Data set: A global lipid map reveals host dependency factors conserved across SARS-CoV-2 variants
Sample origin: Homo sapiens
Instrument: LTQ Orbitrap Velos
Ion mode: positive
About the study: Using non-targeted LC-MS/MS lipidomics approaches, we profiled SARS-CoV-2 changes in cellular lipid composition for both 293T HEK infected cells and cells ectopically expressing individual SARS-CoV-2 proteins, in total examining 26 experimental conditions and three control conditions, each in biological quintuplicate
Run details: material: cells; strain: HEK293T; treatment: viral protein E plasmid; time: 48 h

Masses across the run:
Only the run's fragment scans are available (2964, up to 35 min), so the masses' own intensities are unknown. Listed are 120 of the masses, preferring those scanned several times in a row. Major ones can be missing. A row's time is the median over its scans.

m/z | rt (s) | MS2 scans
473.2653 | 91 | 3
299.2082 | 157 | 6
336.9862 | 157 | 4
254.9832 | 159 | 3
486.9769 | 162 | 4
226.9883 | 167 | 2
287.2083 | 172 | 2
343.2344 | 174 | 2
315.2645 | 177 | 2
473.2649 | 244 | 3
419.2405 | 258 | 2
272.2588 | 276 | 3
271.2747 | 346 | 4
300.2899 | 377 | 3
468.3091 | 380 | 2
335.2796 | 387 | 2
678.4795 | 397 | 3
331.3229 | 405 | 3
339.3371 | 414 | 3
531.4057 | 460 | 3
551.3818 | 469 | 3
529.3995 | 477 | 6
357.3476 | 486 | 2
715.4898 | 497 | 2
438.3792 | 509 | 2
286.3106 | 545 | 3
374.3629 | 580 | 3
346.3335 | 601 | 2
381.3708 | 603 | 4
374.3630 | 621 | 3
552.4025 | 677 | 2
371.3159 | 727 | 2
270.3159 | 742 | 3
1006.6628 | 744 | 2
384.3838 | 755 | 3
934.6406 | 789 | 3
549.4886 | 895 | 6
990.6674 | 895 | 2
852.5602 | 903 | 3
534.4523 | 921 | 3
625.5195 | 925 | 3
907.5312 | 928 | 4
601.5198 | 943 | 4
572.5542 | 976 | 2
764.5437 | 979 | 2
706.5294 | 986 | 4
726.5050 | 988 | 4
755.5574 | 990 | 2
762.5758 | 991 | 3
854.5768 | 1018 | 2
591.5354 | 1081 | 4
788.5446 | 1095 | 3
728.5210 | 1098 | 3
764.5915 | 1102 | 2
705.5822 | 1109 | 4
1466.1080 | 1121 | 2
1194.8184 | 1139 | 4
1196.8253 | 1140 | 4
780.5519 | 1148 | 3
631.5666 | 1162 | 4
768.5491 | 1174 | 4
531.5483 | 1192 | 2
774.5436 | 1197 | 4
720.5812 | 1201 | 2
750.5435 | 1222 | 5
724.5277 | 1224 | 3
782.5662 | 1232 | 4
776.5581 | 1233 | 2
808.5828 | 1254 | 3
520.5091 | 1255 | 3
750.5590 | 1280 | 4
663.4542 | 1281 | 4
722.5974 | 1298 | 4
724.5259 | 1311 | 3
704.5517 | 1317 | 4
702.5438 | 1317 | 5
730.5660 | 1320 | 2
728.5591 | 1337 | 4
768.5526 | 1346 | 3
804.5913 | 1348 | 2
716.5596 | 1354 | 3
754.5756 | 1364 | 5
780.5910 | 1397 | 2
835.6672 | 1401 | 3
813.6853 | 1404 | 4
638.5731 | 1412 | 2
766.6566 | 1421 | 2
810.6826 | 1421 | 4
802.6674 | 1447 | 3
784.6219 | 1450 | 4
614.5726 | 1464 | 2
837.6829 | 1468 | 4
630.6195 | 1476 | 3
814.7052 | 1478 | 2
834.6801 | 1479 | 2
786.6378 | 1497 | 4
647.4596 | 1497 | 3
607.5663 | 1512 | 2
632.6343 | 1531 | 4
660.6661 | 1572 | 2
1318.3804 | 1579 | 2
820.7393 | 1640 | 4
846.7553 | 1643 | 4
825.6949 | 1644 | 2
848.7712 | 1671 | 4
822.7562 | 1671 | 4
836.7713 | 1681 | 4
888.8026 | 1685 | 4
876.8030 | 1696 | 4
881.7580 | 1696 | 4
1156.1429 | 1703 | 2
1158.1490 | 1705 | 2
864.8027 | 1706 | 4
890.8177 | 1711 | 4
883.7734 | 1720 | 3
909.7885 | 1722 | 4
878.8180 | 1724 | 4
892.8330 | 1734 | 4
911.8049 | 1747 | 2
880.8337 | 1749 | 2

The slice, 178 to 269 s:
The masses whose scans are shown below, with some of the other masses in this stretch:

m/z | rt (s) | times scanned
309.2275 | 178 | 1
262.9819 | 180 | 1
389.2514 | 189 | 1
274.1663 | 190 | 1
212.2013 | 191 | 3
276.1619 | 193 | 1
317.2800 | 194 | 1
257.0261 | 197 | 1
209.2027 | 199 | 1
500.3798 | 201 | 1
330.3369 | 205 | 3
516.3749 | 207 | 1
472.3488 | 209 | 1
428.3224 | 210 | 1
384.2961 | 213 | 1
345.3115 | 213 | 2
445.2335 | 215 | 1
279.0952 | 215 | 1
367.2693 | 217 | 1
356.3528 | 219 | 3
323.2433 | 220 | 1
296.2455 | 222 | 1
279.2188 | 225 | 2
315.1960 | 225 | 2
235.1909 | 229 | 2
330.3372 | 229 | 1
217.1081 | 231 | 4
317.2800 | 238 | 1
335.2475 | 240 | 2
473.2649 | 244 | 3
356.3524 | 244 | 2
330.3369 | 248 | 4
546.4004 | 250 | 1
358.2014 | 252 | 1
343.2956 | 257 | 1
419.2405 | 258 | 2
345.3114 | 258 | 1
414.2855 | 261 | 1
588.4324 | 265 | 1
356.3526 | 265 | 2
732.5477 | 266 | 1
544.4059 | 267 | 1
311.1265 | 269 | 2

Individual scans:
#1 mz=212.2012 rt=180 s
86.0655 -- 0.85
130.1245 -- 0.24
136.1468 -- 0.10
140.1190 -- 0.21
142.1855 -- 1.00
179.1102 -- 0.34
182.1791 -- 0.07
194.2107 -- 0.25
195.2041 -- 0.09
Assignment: Tentative composition C13H26NO+. Much of the strong signal is not assigned to this ion.

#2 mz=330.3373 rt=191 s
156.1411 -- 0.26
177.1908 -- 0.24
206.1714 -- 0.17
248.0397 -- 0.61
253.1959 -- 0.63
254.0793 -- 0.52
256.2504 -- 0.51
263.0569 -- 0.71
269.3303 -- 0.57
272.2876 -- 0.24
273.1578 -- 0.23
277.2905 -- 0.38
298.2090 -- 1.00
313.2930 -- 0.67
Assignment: Tentative composition C20H44NO2+. Much of the strong signal is not assigned to this ion.

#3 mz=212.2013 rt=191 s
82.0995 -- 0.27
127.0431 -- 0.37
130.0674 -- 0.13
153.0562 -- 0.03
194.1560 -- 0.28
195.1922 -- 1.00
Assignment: Tentative composition C13H26NO+. Much of the strong signal is not assigned to this ion.

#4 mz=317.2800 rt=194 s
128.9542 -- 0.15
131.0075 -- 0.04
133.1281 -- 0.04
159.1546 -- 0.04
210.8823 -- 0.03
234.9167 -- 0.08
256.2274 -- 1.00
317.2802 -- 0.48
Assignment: C17H37N2O3+; most likely C17H36N2O3 as [M+H]+. No structure assigned. A better scan would help confirm this. Estimated probability 0.79.
Fragment ions:
  317.2802: C17H37N2O3+ (precursor)
  256.2274: C15H30NO2+
Candidates for C17H36N2O3 [M+H]+, with the chance of each:
  O=C(CCCCCCCCCCCO)NCCCNCCO (in silico): 0.06
  CCCCCCCCCC(O)CC(=O)NCCCNCCO (in silico): 0.06
  not listed: 0.88

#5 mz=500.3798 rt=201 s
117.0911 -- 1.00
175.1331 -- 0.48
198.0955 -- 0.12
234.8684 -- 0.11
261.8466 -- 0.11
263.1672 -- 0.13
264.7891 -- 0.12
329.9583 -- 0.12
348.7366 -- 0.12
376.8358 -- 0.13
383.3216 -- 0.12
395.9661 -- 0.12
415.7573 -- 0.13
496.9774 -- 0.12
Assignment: Tentatively PPG (8), CC(O)COC(C)COC(C)COC(C)COC(C)COC(C)COC(C)COC(C)CO (C24H50O9, [M+NH4]+).

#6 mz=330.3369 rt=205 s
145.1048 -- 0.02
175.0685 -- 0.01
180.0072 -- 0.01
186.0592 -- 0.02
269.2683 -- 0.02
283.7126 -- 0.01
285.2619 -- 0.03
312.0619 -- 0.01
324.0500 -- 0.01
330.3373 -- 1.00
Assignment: Tentative composition C20H44NO2+.

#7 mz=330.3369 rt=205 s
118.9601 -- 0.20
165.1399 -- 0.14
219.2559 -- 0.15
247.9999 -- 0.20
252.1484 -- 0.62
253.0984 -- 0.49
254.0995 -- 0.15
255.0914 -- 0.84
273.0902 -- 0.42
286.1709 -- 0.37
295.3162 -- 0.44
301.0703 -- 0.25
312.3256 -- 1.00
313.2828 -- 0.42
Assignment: Composition C20H44NO2+; not identified further. Much of the strong signal is not assigned to this ion.

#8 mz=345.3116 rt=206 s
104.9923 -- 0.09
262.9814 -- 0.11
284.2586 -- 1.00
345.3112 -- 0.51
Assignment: Tentative composition C19H41N2O3+. Estimated probability 0.54.
Fragment ions:
  345.3112: C19H41N2O3+ (precursor)
  284.2586: C17H34NO2+
Candidates for C19H40N2O3 [M+H]+, with the chance of each:
  C[N+](C)([O-])CCCNC(=O)CCCCCCCCCCCCCO (in silico): 0.13
  not listed: 0.87

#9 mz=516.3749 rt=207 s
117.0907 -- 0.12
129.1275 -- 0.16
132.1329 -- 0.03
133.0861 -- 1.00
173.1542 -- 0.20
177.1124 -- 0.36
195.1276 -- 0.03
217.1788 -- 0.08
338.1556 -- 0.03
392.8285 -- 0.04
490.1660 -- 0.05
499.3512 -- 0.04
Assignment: Tentatively CCCCCCOCCOCCOCCOCCOCCOCCOCCOCCOCCO (C24H50O10, [M+NH4]+). Estimated probability 0.62.
Fragment ions:
  177.1124: C8H17O4+
  173.1542: C10H21O2+
  133.0861: C6H13O3+
  129.1275: C8H17O+
  117.0907: C6H13O2+
Candidates for C24H50O10 [M+NH4]+, with the chance of each:
  CCCCCCOCCOCCOCCOCCOCCOCCOCCOCCOCCO: 0.62
  CCC(C)CCOCCOCCOCCOCCOCCOCCOCCOCCOCCO (in silico): 0.03
  not listed: 0.35

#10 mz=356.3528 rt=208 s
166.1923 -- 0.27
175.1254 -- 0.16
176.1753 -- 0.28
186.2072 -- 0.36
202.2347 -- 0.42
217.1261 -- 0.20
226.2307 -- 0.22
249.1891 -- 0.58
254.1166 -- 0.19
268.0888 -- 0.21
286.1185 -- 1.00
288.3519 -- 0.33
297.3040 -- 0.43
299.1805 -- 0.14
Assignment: Tentative composition C22H46NO2+. Much of the strong signal is not assigned to this ion.

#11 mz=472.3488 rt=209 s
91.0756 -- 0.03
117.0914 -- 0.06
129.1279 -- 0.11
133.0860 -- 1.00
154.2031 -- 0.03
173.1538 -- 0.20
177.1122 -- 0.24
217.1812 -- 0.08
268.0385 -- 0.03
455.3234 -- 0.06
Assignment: Tentatively CCCCCCOCCOCCOCCOCCOCCOCCOCCOCCO (C22H46O9, [M+NH4]+). Estimated probability 0.65. Class: Organooxygen compounds.
Fragment ions:
  455.3234: C22H47O9+
  177.1122: C8H17O4+
  173.1538: C10H21O2+
  133.0860: C6H13O3+
  129.1279: C8H17O+
  117.0914: C6H13O2+
Candidates for C22H46O9 [M+NH4]+, with the chance of each:
  CCCCCCOCCOCCOCCOCCOCCOCCOCCOCCO: 0.65
  CCC(C)CCOCCOCCOCCOCCOCCOCCOCCOCCO: 0.08
  not listed: 0.27

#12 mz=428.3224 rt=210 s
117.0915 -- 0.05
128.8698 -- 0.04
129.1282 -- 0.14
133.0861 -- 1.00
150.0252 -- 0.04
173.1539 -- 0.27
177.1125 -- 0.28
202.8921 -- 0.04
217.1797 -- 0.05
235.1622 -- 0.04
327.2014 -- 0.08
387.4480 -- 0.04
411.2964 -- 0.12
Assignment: Tentatively CCCCCCOCCOCCOCCOCCOCCOCCOCCO (C20H42O8, [M+NH4]+). Estimated probability 0.51.
Fragment ions:
  411.2964: C20H43O8+
  327.2014: C14H31O8+
  217.1797: C12H25O3+
  177.1125: C8H17O4+
  173.1539: C10H21O2+
  133.0861: C6H13O3+
  129.1282: C8H17O+
  117.0915: C6H13O2+
Candidates for C20H42O8 [M+NH4]+, with the chance of each:
  CCCCCCOCCOCCOCCOCCOCCOCCOCCO: 0.51
  CCC(C)CCOCCOCCOCCOCCOCCOCCOCCO: 0.10
  CC(C)(C)CCOCCOCCOCCOCCOCCOCCOCCO: 0.06
  CCCC(C)COCCOCCOCCOCCOCCOCCOCCO: 0.03
  not listed: 0.30

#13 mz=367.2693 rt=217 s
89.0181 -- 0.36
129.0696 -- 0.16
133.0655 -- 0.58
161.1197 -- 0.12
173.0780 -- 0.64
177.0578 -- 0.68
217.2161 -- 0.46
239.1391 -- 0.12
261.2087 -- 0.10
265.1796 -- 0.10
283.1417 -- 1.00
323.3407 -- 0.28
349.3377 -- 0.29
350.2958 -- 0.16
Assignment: Composition C18H39O7+; not identified further. A better scan would help confirm this. Much of the strong signal is not assigned to this ion.

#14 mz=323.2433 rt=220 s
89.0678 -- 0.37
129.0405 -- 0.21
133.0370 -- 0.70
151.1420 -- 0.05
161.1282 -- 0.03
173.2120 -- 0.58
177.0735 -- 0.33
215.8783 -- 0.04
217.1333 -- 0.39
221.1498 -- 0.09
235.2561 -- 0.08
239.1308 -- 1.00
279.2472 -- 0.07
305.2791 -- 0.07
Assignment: Composition C16H35O6+; not identified further. A better scan would help confirm this. Much of the strong signal is not assigned to this ion.

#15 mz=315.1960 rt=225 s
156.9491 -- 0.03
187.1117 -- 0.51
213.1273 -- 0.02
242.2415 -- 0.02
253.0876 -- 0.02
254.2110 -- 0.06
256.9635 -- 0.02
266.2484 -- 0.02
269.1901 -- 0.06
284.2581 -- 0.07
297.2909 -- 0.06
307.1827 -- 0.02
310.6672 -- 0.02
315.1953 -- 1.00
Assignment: Tentative composition C20H27O3+. A better scan would help confirm this. Estimated probability 0.69.
Fragment ions:
  315.1953: C20H27O3+ (precursor)
  269.1901: C19H25O+
  187.1117: C13H15O+
Candidates for C20H26O3 [M+H]+, with the chance of each:
  CC(C)c1ccc2c(c1)C(=O)CC1C(C)(C(=O)O)CCCC21C: 0.10
  not listed: 0.90

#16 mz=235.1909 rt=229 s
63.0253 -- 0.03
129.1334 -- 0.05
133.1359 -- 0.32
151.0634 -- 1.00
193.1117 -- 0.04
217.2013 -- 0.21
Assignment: Tentative composition C12H27O4+. A better scan would help confirm this. Much of the strong signal is not assigned to this ion.

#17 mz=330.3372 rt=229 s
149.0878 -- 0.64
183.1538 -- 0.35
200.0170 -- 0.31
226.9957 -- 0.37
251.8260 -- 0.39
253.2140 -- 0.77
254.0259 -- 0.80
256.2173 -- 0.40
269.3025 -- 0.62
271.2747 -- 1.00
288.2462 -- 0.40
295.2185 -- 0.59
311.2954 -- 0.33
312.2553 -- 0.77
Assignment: Tentative composition C20H44NO2+. Much of the strong signal is not assigned to this ion.

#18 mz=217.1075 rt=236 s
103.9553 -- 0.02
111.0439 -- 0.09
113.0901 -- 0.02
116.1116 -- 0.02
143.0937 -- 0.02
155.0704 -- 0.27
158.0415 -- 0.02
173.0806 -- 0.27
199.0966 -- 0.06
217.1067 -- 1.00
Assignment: Tentative composition C10H17O5+. This spectrum alone may not be enough to confirm it. Estimated probability 0.56.
Fragment ions:
  217.1067: C10H17O5+ (precursor)
  199.0966: C10H15O4+
  173.0806: C8H13O4+
  155.0704: C8H11O3+
  111.0439: C6H7O2+
Candidates, with the chance of each:
  bis(2-hydroxyethyl) hexanedioate, O=C(CCCCC(=O)OCCO)OCCO as [M+H-H2O]+: 0.07
  Lactone G (AA-DEG), O=C1CCCCC(=O)OCCOCCO1 as [M+H]+: 0.07
  6-[2-(2-hydroxyethoxy)ethoxy]-6-oxohexanoic acid, O=C(O)CCCCC(=O)OCCOCCO as [M+H-H2O]+: 0.05
  not listed: 0.81

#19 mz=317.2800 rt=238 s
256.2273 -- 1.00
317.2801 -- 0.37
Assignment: Tentative composition C17H37N2O3+. A better scan would help confirm this. Estimated probability 0.70.
Fragment ions:
  317.2801: C17H37N2O3+ (precursor)
  256.2273: C15H30NO2+

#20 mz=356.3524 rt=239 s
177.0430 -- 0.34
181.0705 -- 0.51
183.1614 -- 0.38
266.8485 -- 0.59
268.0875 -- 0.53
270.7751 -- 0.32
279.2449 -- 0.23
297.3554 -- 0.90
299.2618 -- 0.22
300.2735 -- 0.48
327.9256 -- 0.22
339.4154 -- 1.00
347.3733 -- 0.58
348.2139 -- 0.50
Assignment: Tentative composition C22H46NO2+. Much of the strong signal is not assigned to this ion.

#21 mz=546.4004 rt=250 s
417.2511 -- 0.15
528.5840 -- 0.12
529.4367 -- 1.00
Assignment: Composition C29H56NO8+; not identified further. A better scan would help confirm this. Much of the strong signal is not assigned to this ion.

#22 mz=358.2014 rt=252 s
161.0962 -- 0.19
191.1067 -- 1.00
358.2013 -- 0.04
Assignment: Tentatively Bisphenol A diglycidyl ether, CC(C)(c1ccc(OCC2CO2)cc1)c1ccc(OCC2CO2)cc1 (C21H24O4, [M+NH4]+). A better scan would help confirm this. Estimated probability 0.55.
Fragment ions:
  358.2013: C21H28NO4+ (precursor)
  191.1067: C12H15O2+
  161.0962: C11H13O+
Candidates for C21H24O4 [M+NH4]+, with the chance of each:
  Bisphenol A diglycidyl ether, CC(C)(c1ccc(OCC2CO2)cc1)c1ccc(OCC2CO2)cc1: 0.55
  not listed: 0.45

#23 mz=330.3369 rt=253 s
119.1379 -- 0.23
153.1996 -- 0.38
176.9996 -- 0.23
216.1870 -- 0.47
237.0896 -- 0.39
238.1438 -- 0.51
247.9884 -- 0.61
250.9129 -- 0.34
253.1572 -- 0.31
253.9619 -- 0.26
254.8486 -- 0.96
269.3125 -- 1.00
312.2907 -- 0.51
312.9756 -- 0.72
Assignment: Tentative composition C20H44NO2+. Much of the strong signal is not assigned to this ion.

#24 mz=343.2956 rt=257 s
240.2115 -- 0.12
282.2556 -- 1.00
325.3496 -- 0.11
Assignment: Tentative composition C19H39N2O3+. Estimated probability 0.88.

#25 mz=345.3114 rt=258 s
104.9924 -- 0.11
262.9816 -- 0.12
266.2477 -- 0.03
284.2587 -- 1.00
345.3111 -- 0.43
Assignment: Tentative composition C19H41N2O3+. Estimated probability 0.54.
Fragment ions:
  345.3111: C19H41N2O3+ (precursor)
  284.2587: C17H34NO2+
Candidates for C19H40N2O3 [M+H]+, with the chance of each:
  C[N+](C)([O-])CCCNC(=O)CCCCCCCCCCCCCO (in silico): 0.13
  not listed: 0.87

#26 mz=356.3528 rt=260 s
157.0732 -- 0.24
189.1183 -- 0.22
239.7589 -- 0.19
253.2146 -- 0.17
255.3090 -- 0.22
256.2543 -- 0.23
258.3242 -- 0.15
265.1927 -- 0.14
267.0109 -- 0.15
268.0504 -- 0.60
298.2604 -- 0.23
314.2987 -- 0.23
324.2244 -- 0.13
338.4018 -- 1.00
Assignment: Tentative composition C22H46NO2+. Much of the strong signal is not assigned to this ion.

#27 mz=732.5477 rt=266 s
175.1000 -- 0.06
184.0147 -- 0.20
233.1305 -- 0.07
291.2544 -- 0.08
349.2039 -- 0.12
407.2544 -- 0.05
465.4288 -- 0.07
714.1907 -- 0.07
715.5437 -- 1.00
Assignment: Composition C36H78NO13+; not identified further. A better scan would help confirm this.

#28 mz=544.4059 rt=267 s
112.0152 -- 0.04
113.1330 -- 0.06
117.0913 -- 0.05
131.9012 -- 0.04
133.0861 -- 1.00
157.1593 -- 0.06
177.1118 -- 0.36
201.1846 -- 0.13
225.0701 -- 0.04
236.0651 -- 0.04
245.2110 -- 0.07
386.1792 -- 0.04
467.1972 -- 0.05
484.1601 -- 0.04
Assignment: Tentatively CCCCCCCCOCCOCCOCCOCCOCCOCCOCCOCCOCCO (C26H54O10, [M+NH4]+). Estimated probability 0.54.
Fragment ions:
  245.2110: C14H29O3+
  201.1846: C12H25O2+
  177.1118: C8H17O4+
  157.1593: C10H21O+
  133.0861: C6H13O3+
  117.0913: C6H13O2+
  113.1330: C8H17+
Candidates for C26H54O10 [M+NH4]+, with the chance of each:
  CCCCCCCCOCCOCCOCCOCCOCCOCCOCCOCCOCCO: 0.54
  CCCCC(CC)COCCOCCOCCOCCOCCOCCOCCOCCOCCO: 0.06
  not listed: 0.40

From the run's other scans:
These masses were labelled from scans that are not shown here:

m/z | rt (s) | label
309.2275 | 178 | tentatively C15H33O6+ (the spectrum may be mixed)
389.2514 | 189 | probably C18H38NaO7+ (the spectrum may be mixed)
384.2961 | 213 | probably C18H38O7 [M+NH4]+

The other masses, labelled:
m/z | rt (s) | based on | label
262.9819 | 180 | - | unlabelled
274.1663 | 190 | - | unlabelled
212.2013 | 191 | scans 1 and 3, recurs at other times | tentatively C13H26NO+ (the spectrum may be mixed) (perhaps background, or a peak's tail)
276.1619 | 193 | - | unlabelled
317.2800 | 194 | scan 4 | probably C17H36N2O3 [M+H]+
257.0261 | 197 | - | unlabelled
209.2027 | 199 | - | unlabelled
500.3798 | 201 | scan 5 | tentatively PPG (8), C24H50O9 [M+NH4]+, usually a lab contaminant
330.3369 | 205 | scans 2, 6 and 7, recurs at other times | tentatively C20H44NO2+ (the spectrum may be mixed) (perhaps background, or a peak's tail)
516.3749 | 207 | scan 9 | tentatively CCCCCCOCCOCCOCCOCCOCCOCCOCCOCCOCCO, C24H50O10 [M+NH4]+, usually a lab contaminant
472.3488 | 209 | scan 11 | tentatively CCCCCCOCCOCCOCCOCCOCCOCCOCCOCCO, C22H46O9 [M+NH4]+, usually a lab contaminant
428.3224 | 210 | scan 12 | tentatively CCCCCCOCCOCCOCCOCCOCCOCCOCCO, C20H42O8 [M+NH4]+, usually a lab contaminant
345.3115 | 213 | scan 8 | tentatively C19H41N2O3+
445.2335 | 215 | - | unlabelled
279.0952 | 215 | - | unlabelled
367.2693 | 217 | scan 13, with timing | probably [M+H]+ of the molecule that gives 384.2961 (C18H38O7)
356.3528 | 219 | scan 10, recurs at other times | tentatively C22H46NO2+ (the spectrum may be mixed) (perhaps background, or a peak's tail)
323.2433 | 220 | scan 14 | probably C16H35O6+ (the spectrum may be mixed)
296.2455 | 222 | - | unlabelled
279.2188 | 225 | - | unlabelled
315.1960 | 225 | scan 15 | tentatively C20H27O3+
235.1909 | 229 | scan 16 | tentatively C12H27O4+ (the spectrum may be mixed)
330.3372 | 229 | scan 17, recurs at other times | tentatively C20H44NO2+ (the spectrum may be mixed) (perhaps background, or a peak's tail)
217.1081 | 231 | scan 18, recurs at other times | tentatively C10H17O5+ (perhaps background, or a peak's tail)
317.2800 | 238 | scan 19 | tentatively C17H37N2O3+
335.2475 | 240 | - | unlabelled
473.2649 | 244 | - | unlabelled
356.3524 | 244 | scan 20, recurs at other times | tentatively C22H46NO2+ (the spectrum may be mixed) (perhaps background, or a peak's tail)
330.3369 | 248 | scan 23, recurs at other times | tentatively C20H44NO2+ (the spectrum may be mixed) (perhaps background, or a peak's tail)
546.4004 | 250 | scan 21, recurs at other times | probably C29H56NO8+ (the spectrum may be mixed) (perhaps background, or a peak's tail)
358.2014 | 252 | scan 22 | tentatively Bisphenol A diglycidyl ether, C21H24O4 [M+NH4]+, usually a lab contaminant
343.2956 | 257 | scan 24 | tentatively C19H39N2O3+
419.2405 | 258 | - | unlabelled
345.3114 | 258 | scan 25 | tentatively C19H41N2O3+
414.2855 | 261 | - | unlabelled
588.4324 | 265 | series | likely a PEG-type polymer or detergent, one of a series 44.026 Da apart in neutral mass
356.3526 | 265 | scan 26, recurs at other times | tentatively C22H46NO2+ (the spectrum may be mixed) (perhaps background, or a peak's tail)
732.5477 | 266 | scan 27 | probably C36H78NO13+
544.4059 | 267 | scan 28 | tentatively CCCCCCCCOCCOCCOCCOCCOCCOCCOCCOCCOCCO, C26H54O10 [M+NH4]+, usually a lab contaminant
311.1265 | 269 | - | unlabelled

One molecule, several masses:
- At 213 s, 2 masses probably come from one molecule, C18H38O7: 384.2961 [M+NH4]+ and 367.2693 [M+H]+.